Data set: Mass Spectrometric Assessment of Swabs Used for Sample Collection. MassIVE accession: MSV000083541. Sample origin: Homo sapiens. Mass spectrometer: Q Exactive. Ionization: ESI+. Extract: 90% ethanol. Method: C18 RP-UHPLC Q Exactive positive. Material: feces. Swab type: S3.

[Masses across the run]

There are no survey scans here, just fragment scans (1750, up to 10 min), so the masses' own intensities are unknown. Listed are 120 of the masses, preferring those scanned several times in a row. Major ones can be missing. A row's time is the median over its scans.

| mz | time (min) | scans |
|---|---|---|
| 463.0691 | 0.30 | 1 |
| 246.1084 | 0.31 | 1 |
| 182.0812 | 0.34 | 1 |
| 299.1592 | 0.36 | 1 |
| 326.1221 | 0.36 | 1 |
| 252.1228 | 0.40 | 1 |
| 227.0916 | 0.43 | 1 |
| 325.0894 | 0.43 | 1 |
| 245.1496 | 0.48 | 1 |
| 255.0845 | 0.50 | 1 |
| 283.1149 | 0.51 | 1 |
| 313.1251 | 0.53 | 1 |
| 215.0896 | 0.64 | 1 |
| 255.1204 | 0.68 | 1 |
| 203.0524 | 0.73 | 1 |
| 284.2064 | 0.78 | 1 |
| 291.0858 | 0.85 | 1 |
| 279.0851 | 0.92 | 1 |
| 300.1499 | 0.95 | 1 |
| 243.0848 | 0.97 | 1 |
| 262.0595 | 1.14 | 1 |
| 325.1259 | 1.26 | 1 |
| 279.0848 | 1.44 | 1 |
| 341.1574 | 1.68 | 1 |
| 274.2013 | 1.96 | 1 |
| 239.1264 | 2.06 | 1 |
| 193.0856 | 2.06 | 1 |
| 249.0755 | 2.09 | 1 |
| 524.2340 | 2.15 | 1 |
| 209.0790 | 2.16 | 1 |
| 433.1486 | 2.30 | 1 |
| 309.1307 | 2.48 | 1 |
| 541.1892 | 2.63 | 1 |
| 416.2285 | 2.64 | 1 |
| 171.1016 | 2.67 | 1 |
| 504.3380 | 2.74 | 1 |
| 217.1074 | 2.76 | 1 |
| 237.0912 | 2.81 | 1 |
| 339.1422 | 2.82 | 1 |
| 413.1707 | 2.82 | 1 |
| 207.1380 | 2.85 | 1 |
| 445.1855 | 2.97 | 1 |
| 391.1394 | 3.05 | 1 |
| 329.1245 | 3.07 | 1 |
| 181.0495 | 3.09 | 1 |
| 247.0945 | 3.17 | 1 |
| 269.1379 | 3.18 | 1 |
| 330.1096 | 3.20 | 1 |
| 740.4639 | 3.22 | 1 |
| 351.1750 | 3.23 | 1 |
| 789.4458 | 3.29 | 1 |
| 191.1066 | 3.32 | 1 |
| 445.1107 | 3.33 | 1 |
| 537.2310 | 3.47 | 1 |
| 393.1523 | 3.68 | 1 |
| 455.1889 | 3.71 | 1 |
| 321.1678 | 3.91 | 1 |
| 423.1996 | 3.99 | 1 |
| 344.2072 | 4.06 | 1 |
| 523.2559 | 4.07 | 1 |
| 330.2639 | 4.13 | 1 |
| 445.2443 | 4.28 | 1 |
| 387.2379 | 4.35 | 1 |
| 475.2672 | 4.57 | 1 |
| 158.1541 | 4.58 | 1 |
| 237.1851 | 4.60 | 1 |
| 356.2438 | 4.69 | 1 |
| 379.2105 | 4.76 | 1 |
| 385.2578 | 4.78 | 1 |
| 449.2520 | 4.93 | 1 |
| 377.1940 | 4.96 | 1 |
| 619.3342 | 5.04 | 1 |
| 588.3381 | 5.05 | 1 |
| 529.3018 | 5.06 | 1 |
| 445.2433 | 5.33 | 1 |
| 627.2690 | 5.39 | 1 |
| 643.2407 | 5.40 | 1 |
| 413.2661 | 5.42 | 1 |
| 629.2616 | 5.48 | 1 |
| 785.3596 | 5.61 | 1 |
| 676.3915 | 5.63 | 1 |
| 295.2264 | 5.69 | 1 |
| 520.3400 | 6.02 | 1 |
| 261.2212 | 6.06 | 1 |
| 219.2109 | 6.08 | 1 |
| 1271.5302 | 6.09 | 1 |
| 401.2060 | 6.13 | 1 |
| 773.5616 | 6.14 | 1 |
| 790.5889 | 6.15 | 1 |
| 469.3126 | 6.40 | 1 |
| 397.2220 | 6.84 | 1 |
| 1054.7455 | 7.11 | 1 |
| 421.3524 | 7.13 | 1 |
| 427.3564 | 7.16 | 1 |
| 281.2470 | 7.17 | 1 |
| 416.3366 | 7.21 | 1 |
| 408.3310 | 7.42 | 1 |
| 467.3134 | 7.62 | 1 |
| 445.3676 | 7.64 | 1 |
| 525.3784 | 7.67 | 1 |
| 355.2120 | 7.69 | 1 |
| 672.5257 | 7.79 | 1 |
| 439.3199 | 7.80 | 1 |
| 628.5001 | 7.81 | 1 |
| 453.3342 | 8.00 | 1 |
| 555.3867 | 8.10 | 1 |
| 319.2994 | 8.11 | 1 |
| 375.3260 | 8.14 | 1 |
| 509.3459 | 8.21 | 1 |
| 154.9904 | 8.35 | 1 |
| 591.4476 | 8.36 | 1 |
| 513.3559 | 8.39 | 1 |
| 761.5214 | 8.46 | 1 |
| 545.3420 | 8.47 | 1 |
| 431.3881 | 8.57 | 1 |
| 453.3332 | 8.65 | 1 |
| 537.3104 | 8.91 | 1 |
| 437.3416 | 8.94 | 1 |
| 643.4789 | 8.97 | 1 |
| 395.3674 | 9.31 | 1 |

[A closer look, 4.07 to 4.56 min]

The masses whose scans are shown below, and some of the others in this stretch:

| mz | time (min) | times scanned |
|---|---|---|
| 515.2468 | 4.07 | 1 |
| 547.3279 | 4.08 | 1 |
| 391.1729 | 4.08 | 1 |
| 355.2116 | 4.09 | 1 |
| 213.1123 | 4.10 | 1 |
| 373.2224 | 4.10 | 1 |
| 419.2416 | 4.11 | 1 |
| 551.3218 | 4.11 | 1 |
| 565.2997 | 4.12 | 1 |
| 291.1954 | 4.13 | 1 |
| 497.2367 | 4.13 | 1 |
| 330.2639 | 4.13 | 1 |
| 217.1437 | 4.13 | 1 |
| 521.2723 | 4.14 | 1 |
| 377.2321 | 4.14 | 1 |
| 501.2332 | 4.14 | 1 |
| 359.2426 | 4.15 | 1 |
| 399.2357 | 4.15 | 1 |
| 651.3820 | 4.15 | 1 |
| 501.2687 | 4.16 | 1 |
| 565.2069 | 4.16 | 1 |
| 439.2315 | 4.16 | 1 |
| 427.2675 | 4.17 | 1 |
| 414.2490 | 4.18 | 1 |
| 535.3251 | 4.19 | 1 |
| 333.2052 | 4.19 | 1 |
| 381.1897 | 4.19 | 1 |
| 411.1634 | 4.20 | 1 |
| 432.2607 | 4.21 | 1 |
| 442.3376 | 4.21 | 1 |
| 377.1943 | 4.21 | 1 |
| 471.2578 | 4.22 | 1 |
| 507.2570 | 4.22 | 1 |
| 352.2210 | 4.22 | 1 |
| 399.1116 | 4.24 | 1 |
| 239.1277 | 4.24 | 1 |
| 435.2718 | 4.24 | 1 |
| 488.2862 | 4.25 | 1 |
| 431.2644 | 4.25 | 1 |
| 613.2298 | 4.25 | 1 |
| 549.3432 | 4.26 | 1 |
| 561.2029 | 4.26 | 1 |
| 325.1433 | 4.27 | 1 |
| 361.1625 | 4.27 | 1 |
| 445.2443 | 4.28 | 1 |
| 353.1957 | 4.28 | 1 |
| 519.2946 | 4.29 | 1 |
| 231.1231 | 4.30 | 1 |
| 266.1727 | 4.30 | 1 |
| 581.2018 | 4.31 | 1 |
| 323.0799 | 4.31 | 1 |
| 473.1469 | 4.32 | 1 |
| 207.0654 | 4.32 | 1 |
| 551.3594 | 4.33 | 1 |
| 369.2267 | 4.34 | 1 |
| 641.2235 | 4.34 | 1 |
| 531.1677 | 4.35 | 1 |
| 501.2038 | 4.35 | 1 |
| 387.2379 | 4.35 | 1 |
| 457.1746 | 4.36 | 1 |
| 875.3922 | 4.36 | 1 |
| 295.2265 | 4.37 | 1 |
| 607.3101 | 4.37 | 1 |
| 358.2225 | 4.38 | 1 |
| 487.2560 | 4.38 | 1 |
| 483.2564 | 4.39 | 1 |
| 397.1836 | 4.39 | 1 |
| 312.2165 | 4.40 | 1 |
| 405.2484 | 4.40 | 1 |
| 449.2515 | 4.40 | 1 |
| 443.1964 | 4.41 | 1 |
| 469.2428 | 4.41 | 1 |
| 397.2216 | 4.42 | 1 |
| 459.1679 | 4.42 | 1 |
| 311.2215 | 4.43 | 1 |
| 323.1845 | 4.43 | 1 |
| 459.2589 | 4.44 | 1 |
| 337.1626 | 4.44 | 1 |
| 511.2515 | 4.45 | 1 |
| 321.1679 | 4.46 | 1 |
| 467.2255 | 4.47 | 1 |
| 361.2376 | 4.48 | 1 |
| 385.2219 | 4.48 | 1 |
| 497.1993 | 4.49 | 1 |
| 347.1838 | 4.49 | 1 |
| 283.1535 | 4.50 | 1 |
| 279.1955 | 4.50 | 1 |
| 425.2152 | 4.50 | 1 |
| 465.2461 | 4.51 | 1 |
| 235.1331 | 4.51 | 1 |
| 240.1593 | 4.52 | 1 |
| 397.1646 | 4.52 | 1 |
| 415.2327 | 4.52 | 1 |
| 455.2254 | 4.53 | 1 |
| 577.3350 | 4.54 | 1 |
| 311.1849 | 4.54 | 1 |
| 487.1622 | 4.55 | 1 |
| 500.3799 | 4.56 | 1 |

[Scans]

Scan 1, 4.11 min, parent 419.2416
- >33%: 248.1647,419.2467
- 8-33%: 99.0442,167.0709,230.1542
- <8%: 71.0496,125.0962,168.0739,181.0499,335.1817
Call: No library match. No confident formula. Low-mass fragments fit 167.0709 C9H11O3+, 99.0442 C5H7O2+, 71.0496 C4H7O+.

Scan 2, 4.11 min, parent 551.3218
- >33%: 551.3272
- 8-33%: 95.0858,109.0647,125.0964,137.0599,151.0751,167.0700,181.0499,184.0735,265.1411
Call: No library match. Ranked ion formulas (unconfirmed): C31H43N4O5+, score 0.08. Low-mass fragments fit 109.0647 C7H9O+, 95.0858 C7H11+.

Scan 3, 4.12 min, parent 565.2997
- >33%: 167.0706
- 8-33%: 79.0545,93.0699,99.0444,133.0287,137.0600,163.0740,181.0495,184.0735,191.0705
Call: Ion formula probably C30H45O10+. This scan alone may not settle the call. Confidence 0.76.
Peaks:
79.0545 = C6H7+
93.0699 = C7H9+
99.0444 = C5H7O2+
133.0287 = C8H5O2+
137.0600 = C8H9O2+
167.0706 = C9H11O3+
181.0495 = C9H9O4+
191.0705 = C11H11O3+

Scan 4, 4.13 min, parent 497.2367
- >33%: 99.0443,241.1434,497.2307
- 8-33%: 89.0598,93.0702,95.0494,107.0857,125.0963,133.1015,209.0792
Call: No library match. Ranked ion formulas (unconfirmed): C25H37O10+, score 0.32. Low-mass fragments fit 133.1015 C10H13+, 107.0857 C8H11+, 99.0443 C5H7O2+, 95.0494 C6H7O+, 93.0702 C7H9+, 89.0598 C4H9O2+.

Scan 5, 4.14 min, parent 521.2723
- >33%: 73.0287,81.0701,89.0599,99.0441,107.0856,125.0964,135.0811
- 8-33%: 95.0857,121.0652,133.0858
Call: Ion formula probably C24H37N6O7+. The call may need more than this one scan. Confidence 0.73.
Peaks:
73.0287 = C3H5O2+
81.0701 = C6H9+
95.0857 = C7H11+
99.0441 = C5H7O2+
107.0856 = C8H11+
121.0652 = C8H9O+
135.0811 = C9H11O+

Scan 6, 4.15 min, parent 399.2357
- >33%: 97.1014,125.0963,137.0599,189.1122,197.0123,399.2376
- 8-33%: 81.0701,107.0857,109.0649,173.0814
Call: Ion formula probably C19H36NaO7+. Confidence 0.63.
Peaks:
81.0701 = C6H9+
97.1014 = C7H13+
107.0857 = C8H11+
109.0649 = C7H9O+
137.0599 = C8H9O2+
173.0814 = C8H13O4+
189.1122 = C9H17O4+
399.2376 = precursor

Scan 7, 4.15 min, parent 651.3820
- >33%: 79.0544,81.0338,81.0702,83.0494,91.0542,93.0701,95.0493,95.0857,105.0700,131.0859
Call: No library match. Ranked ion formulas (unconfirmed): C46H51O3+, score 0.12; C39H56O6P+, score 0.12. Low-mass fragments fit 131.0859 C10H11+, 105.0700 C8H9+, 95.0857 C7H11+, 95.0493 C6H7O+, 93.0701 C7H9+, 91.0542 C7H7+, 83.0494 C5H7O+, 81.0702 C6H9+, 81.0338 C5H5O+, 79.0544 C6H7+.

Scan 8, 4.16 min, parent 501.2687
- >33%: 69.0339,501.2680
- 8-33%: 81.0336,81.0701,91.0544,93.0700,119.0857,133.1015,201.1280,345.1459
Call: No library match. Ranked ion formulas (unconfirmed): C25H41O10+, score 0.82. Assuming C25H41O10+: peaks explained: 201.1280 C14H17O+, 133.1015 C10H13+, 119.0857 C9H11+, 93.0700 C7H9+, 91.0544 C7H7+, 81.0701 C6H9+, 81.0336 C5H5O+, 69.0339 C4H5O+.

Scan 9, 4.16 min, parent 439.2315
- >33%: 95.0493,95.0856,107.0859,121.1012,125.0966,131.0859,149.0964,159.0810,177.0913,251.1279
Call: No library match. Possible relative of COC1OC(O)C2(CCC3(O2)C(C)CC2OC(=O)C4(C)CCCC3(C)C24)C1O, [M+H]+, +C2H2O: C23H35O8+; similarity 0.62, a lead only. Ranked ion formulas (unconfirmed): C23H35O8+, score 0.48. Low-mass fragments fit 149.0964 C10H13O+, 131.0859 C10H11+, 107.0859 C8H11+, 95.0856 C7H11+, 95.0493 C6H7O+.

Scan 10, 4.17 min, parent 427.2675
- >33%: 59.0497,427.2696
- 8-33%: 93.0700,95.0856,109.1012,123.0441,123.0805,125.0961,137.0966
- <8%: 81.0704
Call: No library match. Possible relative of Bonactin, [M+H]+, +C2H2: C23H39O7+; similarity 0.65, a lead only. Ranked ion formulas (unconfirmed): C23H39O7+, score 0.30. Low-mass fragments fit 137.0966 C9H13O+, 123.0805 C8H11O+, 123.0441 C7H7O2+, 109.1012 C8H13+, 95.0856 C7H11+, 93.0700 C7H9+, 81.0704 C6H9+, 59.0497 C3H7O+.

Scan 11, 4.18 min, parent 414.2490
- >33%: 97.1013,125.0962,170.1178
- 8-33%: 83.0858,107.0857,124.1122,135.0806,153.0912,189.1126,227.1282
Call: Ion formula probably C21H36NO7+. Another ion of the same compound would help confirm this. Confidence 0.88.
Peaks:
83.0858 = C6H11+
97.1013 = C7H13+
107.0857 = C8H11+
124.1122 = C8H14N+
135.0806 = C9H11O+
153.0912 = C9H13O2+
170.1178 = C9H16NO2+
189.1126 = C9H17O4+
227.1282 = C12H19O4+

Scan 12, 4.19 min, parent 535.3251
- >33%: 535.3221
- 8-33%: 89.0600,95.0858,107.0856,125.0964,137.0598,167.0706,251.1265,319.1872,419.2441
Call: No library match. No confident formula. Low-mass fragments fit 167.0706 C9H11O3+, 107.0856 C8H11+, 95.0858 C7H11+, 89.0600 C4H9O2+.

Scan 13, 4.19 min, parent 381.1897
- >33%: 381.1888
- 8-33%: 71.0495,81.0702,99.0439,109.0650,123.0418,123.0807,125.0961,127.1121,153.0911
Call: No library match. No confident formula. Low-mass fragments fit 127.1121 C8H15O+, 123.0807 C8H11O+, 109.0650 C7H9O+, 99.0439 C5H7O2+, 81.0702 C6H9+, 71.0495 C4H7O+.

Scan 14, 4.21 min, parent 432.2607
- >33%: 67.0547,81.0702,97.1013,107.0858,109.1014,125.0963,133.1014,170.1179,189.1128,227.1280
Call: C21H38NO8+; most likely C21H37NO8 as [M+H]+. No structure assigned. Confidence 0.87.
Peaks:
67.0547 = C5H7+
81.0702 = C6H9+
97.1013 = C7H13+
107.0858 = C8H11+
109.1014 = C8H13+
133.1014 = C10H13+
170.1179 = C9H16NO2+
189.1128 = C9H17O4+
227.1280 = C12H19O4+

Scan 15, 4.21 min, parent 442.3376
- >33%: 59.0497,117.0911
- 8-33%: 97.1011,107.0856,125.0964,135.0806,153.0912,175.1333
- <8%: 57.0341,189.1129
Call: Tentatively PPG (7), CC(O)COC(C)COC(C)COC(C)COC(C)COC(C)COC(C)CO (C21H44O8, [M+NH4]+). Confidence 0.69. Class: Organooxygen compounds.
Peaks:
57.0341 = C3H5O+
59.0497 = C3H7O+
97.1011 = C7H13+
107.0856 = C8H11+
117.0911 = C6H13O2+
135.0806 = C9H11O+
153.0912 = C9H13O2+
175.1333 = C9H19O3+
189.1129 = C9H17O4+
Ranked candidates for C21H44O8 [M+NH4]+:
PPG (7), CC(O)COC(C)COC(C)COC(C)COC(C)COC(C)COC(C)CO 0.69
CC(O)COCC(C)OCC(C)OCC(C)OCC(C)OCC(C)OCC(C)O 0.05
not listed 0.26

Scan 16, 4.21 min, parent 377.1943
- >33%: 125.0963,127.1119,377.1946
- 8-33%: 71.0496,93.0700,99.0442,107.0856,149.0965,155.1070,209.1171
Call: Ion formula probably C19H30NaO6+. Another ion of the same compound would help confirm this. Confidence 0.84.
Peaks:
71.0496 = C4H7O+
93.0700 = C7H9+
99.0442 = C5H7O2+
107.0856 = C8H11+
127.1119 = C8H15O+
149.0965 = C10H13O+
155.1070 = C9H15O2+
209.1171 = C12H17O3+
377.1946 = precursor

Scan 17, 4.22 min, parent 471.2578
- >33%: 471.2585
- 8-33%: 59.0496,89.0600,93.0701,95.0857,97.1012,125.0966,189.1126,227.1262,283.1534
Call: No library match. No confident formula. Low-mass fragments fit 97.1012 C7H13+, 95.0857 C7H11+, 93.0701 C7H9+, 89.0600 C4H9O2+, 59.0496 C3H7O+.

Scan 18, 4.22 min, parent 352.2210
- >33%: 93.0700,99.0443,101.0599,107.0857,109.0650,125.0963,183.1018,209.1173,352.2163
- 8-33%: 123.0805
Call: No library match. No confident formula. Low-mass fragments fit 123.0805 C8H11O+, 109.0650 C7H9O+, 107.0857 C8H11+, 101.0599 C5H9O2+, 99.0443 C5H7O2+, 93.0700 C7H9+.

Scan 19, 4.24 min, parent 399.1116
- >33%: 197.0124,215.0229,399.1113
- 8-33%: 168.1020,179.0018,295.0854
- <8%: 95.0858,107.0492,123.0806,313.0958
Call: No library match. Ranked ion formulas (unconfirmed): C19H19N4O4S+, score 0.45. Low-mass fragments fit 107.0492 C7H7O+.

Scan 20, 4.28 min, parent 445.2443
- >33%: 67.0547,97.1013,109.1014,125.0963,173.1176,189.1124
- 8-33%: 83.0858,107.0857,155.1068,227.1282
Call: C22H37O9+; most likely C22H36O9 as [M+H]+. No structure assigned. Confidence 0.72.
Peaks:
67.0547 = C5H7+
83.0858 = C6H11+
97.1013 = C7H13+
107.0857 = C8H11+
109.1014 = C8H13+
155.1068 = C9H15O2+
173.1176 = C9H17O3+
189.1124 = C9H17O4+
227.1282 = C12H19O4+

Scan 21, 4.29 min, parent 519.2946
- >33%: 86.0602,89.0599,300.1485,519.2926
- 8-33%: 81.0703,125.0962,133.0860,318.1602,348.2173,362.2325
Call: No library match. No confident formula. Low-mass fragments fit 133.0860 C6H13O3+, 89.0599 C4H9O2+, 86.0602 C4H8NO+, 81.0703 C6H9+.

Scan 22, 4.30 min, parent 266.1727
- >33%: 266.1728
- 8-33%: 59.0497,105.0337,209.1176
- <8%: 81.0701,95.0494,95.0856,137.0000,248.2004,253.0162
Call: Ion formula probably C13H25NNaO3+. Another ion of the same compound would help confirm this. Confidence 0.88.
Peaks:
59.0497 = C3H7O+
81.0701 = C6H9+
95.0494 = C6H7O+
95.0856 = C7H11+
105.0337 = C7H5O+
266.1728 = precursor

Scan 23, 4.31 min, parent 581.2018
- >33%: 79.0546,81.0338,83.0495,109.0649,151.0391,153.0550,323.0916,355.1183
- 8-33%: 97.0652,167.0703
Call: Ion formula probably C31H33O11+. This scan alone may not settle the call. Confidence 0.77.
Peaks:
79.0546 = C6H7+
81.0338 = C5H5O+
83.0495 = C5H7O+
97.0652 = C6H9O+
109.0649 = C7H9O+
151.0391 = C8H7O3+
153.0550 = C8H9O3+
167.0703 = C9H11O3+
323.0916 = C19H15O5+
355.1183 = C20H19O6+

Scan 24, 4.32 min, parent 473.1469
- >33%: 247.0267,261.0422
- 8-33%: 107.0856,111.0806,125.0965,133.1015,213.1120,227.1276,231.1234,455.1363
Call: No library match. Ranked ion formulas (unconfirmed): C21H29O10S+, score 0.88. The first would be C21H28O10S as [M+H]+. Assuming C21H29O10S+: assigned ions: 455.1363 C21H27O9S+, 261.0422 C10H13O6S+, 247.0267 C9H11O6S+, 231.1234 C11H19O5+, 227.1276 C12H19O4+, 213.1120 C11H17O4+, 133.1015 C10H13+, 111.0806 C7H11O+, 107.0856 C8H11+. Neutral losses: H2O to 455.1363.

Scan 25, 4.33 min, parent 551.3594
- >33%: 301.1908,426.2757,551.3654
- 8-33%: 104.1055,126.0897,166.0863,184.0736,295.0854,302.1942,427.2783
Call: Ion formula probably C32H47N4O4+. Confidence 0.50.
Peaks:
166.0863 = C9H12NO2+
301.1908 = C18H25N2O2+
426.2757 = C25H36N3O3+
551.3654 = precursor

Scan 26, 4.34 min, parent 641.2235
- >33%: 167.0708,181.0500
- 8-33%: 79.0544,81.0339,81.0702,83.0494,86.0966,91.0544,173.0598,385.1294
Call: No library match. No confident formula. Low-mass fragments fit 167.0708 C9H11O3+, 91.0544 C7H7+, 86.0966 C5H12N+, 83.0494 C5H7O+, 81.0702 C6H9+, 81.0339 C5H5O+, 79.0544 C6H7+.

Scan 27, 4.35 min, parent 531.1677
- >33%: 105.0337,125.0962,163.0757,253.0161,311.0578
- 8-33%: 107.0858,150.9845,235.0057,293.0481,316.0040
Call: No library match. Ranked ion formulas (unconfirmed): C21H32NaO14+, score 0.39. Low-mass fragments fit 107.0858 C8H11+.

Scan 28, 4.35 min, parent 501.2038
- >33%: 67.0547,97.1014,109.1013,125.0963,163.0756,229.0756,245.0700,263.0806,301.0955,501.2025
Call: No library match. No confident formula. Low-mass fragments fit 109.1013 C8H13+, 97.1014 C7H13+, 67.0547 C5H7+.

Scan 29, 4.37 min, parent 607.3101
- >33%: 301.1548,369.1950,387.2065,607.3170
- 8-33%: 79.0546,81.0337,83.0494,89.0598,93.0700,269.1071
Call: Ion formula probably C33H43N4O7+. This scan alone may not settle the call. Confidence 0.71.
Peaks:
79.0546 = C6H7+
81.0337 = C5H5O+
83.0494 = C5H7O+
93.0700 = C7H9+
269.1071 = C19H13N2+
301.1548 = C17H21N2O3+
369.1950 = C22H27NO4+•
387.2065 = C25H27N2O2+
607.3170 = precursor

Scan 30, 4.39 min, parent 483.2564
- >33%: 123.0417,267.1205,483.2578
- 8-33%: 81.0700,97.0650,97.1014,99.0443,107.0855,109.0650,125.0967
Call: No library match. Ranked ion formulas (unconfirmed): C23H40NaO9+, score 0.27. Low-mass fragments fit 109.0650 C7H9O+, 107.0855 C8H11+, 99.0443 C5H7O2+, 97.1014 C7H13+, 97.0650 C6H9O+, 81.0700 C6H9+.

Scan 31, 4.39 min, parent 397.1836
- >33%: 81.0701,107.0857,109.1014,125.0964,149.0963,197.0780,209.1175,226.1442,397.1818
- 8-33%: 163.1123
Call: Ion formula probably C18H30NaO8+. The call may need more than this one scan. Confidence 0.59.
Peaks:
81.0701 = C6H9+
107.0857 = C8H11+
109.1014 = C8H13+
149.0963 = C10H13O+
163.1123 = C11H15O+
197.0780 = C8H14NaO4+
209.1175 = C12H17O3+
397.1818 = precursor

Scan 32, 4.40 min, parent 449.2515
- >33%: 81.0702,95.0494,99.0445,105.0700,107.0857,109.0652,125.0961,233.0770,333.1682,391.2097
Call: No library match. No confident formula. Low-mass fragments fit 109.0652 C7H9O+, 107.0857 C8H11+, 105.0700 C8H9+, 99.0445 C5H7O2+, 95.0494 C6H7O+, 81.0702 C6H9+.

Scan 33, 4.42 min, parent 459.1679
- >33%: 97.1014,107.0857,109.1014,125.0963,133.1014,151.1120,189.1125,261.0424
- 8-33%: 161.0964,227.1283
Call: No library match. Ranked ion formulas (unconfirmed): C21H31O9S+, score 0.84. The first would be C21H30O9S as [M+H]+. Assuming C21H31O9S+: fragment formulas: 261.0424 C10H13O6S+, 227.1283 C12H19O4+, 189.1125 C9H17O4+, 161.0964 C11H13O+, 151.1120 C10H15O+, 133.1014 C10H13+, 109.1014 C8H13+, 107.0857 C8H11+, 97.1014 C7H13+.

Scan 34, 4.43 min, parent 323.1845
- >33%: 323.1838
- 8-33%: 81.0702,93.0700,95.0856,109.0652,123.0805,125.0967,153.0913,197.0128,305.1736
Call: Ion formula probably C18H27O5+. Confidence 0.60.
Peaks:
81.0702 = C6H9+
93.0700 = C7H9+
95.0856 = C7H11+
109.0652 = C7H9O+
123.0805 = C8H11O+
153.0913 = C9H13O2+
323.1838 = precursor

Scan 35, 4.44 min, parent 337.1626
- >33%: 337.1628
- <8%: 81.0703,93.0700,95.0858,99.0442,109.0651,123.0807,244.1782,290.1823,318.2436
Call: Ion formula probably C16H26NaO6+. The call may need more than this one scan. Confidence 0.56.
Peaks:
81.0703 = C6H9+
93.0700 = C7H9+
95.0858 = C7H11+
99.0442 = C5H7O2+
109.0651 = C7H9O+
123.0807 = C8H11O+
337.1628 = precursor

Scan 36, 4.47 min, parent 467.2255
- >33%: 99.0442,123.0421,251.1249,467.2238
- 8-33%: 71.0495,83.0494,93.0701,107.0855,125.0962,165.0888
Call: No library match. Ranked ion formulas (unconfirmed): C22H36NaO9+, score 0.19. Low-mass fragments fit 107.0855 C8H11+, 99.0442 C5H7O2+, 93.0701 C7H9+, 83.0494 C5H7O+, 71.0495 C4H7O+.

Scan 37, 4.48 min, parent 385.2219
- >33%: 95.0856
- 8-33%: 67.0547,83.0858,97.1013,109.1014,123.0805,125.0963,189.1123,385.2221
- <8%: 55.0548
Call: C20H33O7+; most likely C20H32O7 as [M+H]+. No structure assigned. This scan alone may not settle the call. Confidence 0.71.
Peaks:
55.0548 = C4H7+
67.0547 = C5H7+
83.0858 = C6H11+
95.0856 = C7H11+
97.1013 = C7H13+
109.1014 = C8H13+
123.0805 = C8H11O+
189.1123 = C9H17O4+
385.2221 = precursor

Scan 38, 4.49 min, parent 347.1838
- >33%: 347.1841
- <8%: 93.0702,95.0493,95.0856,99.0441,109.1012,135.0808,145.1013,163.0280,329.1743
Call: Ion formula probably C18H28NaO5+. Another ion of the same compound would help confirm this. Confidence 0.81.
Peaks:
93.0702 = C7H9+
95.0493 = C6H7O+
95.0856 = C7H11+
99.0441 = C5H7O2+
109.1012 = C8H13+
135.0808 = C9H11O+
145.1013 = C11H13+
347.1841 = precursor

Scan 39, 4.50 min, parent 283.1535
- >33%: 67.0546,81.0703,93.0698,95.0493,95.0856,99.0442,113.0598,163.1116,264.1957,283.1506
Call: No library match. No confident formula. Low-mass fragments fit 163.1116 C11H15O+, 113.0598 C6H9O2+, 99.0442 C5H7O2+, 95.0856 C7H11+, 95.0493 C6H7O+, 93.0698 C7H9+, 81.0703 C6H9+, 67.0546 C5H7+.

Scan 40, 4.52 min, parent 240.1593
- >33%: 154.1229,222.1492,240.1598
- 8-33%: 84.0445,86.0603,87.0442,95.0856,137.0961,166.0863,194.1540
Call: C13H22NO3+; most likely C13H21NO3 as [M+H]+. No structure assigned. Confidence 0.80.
Peaks:
84.0445 = C4H6NO+
86.0603 = C4H8NO+
87.0442 = C4H7O2+
95.0856 = C7H11+
137.0961 = C9H13O+
154.1229 = C9H16NO+ (C4H6O2 lost)
166.0863 = C9H12NO2+ (C4H10O lost)
194.1540 = C12H20NO+ (CH2O2 lost)
222.1492 = C13H20NO2+ (H2O lost)
240.1598 = precursor

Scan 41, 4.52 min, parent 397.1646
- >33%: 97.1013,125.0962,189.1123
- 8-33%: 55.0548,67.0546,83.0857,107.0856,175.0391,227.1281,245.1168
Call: Ion formula probably C23H25O6+. Confidence 0.56.
Peaks:
55.0548 = C4H7+
67.0546 = C5H7+
83.0857 = C6H11+
97.1013 = C7H13+
107.0856 = C8H11+
175.0391 = C10H7O3+
189.1123 = C9H17O4+
227.1281 = C12H19O4+
245.1168 = C15H17O3+

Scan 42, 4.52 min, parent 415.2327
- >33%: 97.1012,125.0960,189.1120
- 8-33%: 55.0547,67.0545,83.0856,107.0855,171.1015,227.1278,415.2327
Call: Composition C21H35O8+; not identified further. Confidence 0.94.
Peaks:
55.0547 = C4H7+
67.0545 = C5H7+
83.0856 = C6H11+
97.1012 = C7H13+
107.0855 = C8H11+
171.1015 = C9H15O3+
189.1120 = C9H17O4+
227.1278 = C12H19O4+
415.2327 = precursor

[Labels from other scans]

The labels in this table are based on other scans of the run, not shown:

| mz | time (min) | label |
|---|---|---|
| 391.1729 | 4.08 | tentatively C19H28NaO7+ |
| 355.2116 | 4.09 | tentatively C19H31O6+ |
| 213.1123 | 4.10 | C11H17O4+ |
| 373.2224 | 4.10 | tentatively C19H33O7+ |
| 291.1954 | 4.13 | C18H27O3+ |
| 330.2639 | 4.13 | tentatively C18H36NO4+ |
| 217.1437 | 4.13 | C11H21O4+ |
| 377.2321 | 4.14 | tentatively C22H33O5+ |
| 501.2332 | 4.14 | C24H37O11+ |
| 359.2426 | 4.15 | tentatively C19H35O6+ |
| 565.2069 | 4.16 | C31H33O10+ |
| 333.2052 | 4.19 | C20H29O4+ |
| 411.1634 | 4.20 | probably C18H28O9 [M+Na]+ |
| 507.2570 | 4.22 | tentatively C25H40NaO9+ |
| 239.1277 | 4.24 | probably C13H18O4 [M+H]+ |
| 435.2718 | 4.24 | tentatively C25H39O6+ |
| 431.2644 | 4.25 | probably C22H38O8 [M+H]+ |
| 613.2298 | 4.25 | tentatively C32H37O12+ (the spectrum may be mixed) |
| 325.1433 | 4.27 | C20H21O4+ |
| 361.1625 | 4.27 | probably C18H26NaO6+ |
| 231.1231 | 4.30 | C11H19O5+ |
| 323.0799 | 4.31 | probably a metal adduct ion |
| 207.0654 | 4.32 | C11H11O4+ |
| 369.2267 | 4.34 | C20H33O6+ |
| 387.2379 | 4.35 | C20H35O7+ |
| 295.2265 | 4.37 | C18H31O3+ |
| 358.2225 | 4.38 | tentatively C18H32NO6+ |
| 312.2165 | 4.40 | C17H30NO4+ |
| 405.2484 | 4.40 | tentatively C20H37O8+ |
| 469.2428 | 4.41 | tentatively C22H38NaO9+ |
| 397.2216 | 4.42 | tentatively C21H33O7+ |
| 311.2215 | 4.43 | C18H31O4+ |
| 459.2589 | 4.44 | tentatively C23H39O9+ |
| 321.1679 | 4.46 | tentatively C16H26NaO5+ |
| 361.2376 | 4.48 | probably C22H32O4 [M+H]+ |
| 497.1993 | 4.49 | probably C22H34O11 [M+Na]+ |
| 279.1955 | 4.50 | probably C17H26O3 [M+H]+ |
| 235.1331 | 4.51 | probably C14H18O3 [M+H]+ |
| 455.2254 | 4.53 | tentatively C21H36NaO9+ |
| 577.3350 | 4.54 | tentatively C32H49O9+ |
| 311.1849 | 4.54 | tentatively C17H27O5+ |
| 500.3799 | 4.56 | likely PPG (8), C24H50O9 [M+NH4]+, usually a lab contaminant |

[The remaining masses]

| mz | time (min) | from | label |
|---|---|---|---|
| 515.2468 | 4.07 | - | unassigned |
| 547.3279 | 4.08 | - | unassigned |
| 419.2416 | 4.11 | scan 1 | unassigned |
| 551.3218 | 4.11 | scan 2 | unassigned |
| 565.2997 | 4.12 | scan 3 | tentatively C30H45O10+ |
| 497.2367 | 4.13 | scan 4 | unassigned |
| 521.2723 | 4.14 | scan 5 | tentatively C24H37N6O7+ |
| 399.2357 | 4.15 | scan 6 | tentatively C19H36NaO7+ |
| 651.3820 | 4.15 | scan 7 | unassigned |
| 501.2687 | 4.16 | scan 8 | unassigned |
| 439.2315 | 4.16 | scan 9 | unassigned |
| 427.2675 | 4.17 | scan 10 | unassigned |
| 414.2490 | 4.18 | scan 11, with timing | probably [M+H-H2O]+ of the molecule that gives 432.2607 (C21H37NO8) |
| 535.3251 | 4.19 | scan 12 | unassigned |
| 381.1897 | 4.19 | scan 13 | unassigned |
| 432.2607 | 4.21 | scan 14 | probably C21H37NO8 [M+H]+ |
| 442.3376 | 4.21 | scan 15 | tentatively PPG (7), C21H44O8 [M+NH4]+, usually a lab contaminant |
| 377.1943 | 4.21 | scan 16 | tentatively C19H30NaO6+ |
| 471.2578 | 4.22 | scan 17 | unassigned |
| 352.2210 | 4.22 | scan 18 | unassigned |
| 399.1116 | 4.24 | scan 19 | unassigned |
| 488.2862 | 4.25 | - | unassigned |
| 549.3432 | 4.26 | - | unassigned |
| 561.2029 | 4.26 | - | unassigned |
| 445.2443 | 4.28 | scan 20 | probably C22H36O9 [M+H]+ |
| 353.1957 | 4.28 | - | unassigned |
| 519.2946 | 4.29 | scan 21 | unassigned |
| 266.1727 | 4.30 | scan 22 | tentatively C13H25NNaO3+ |
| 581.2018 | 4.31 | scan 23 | tentatively C31H33O11+ |
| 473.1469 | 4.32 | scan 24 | unassigned |
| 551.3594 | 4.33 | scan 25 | tentatively C32H47N4O4+ |
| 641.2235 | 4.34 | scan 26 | unassigned |
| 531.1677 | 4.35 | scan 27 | unassigned |
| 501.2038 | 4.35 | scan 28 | unassigned |
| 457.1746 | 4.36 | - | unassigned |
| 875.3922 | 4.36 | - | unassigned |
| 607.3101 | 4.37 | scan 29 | tentatively C33H43N4O7+ |
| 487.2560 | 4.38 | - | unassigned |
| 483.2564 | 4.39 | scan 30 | unassigned |
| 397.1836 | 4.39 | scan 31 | tentatively C18H30NaO8+ |
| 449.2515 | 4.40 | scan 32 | unassigned |
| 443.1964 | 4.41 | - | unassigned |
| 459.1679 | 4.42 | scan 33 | unassigned |
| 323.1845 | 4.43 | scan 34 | tentatively C18H27O5+ |
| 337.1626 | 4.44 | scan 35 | tentatively C16H26NaO6+ |
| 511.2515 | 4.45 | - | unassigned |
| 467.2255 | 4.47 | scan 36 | unassigned |
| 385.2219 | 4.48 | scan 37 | probably C20H32O7 [M+H]+ |
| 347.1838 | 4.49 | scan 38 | tentatively C18H28NaO5+ |
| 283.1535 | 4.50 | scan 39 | unassigned |
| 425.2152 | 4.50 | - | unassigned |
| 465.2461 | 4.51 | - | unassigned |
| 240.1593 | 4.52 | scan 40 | probably C13H21NO3 [M+H]+ |
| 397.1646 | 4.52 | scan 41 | tentatively C23H25O6+ |
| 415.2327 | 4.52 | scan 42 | C21H35O8+ |
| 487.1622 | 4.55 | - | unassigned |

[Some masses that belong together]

- At 4.21 min, 2 masses probably come from one molecule, C21H37NO8: 432.2607 [M+H]+ and 414.2490 [M+H-H2O]+.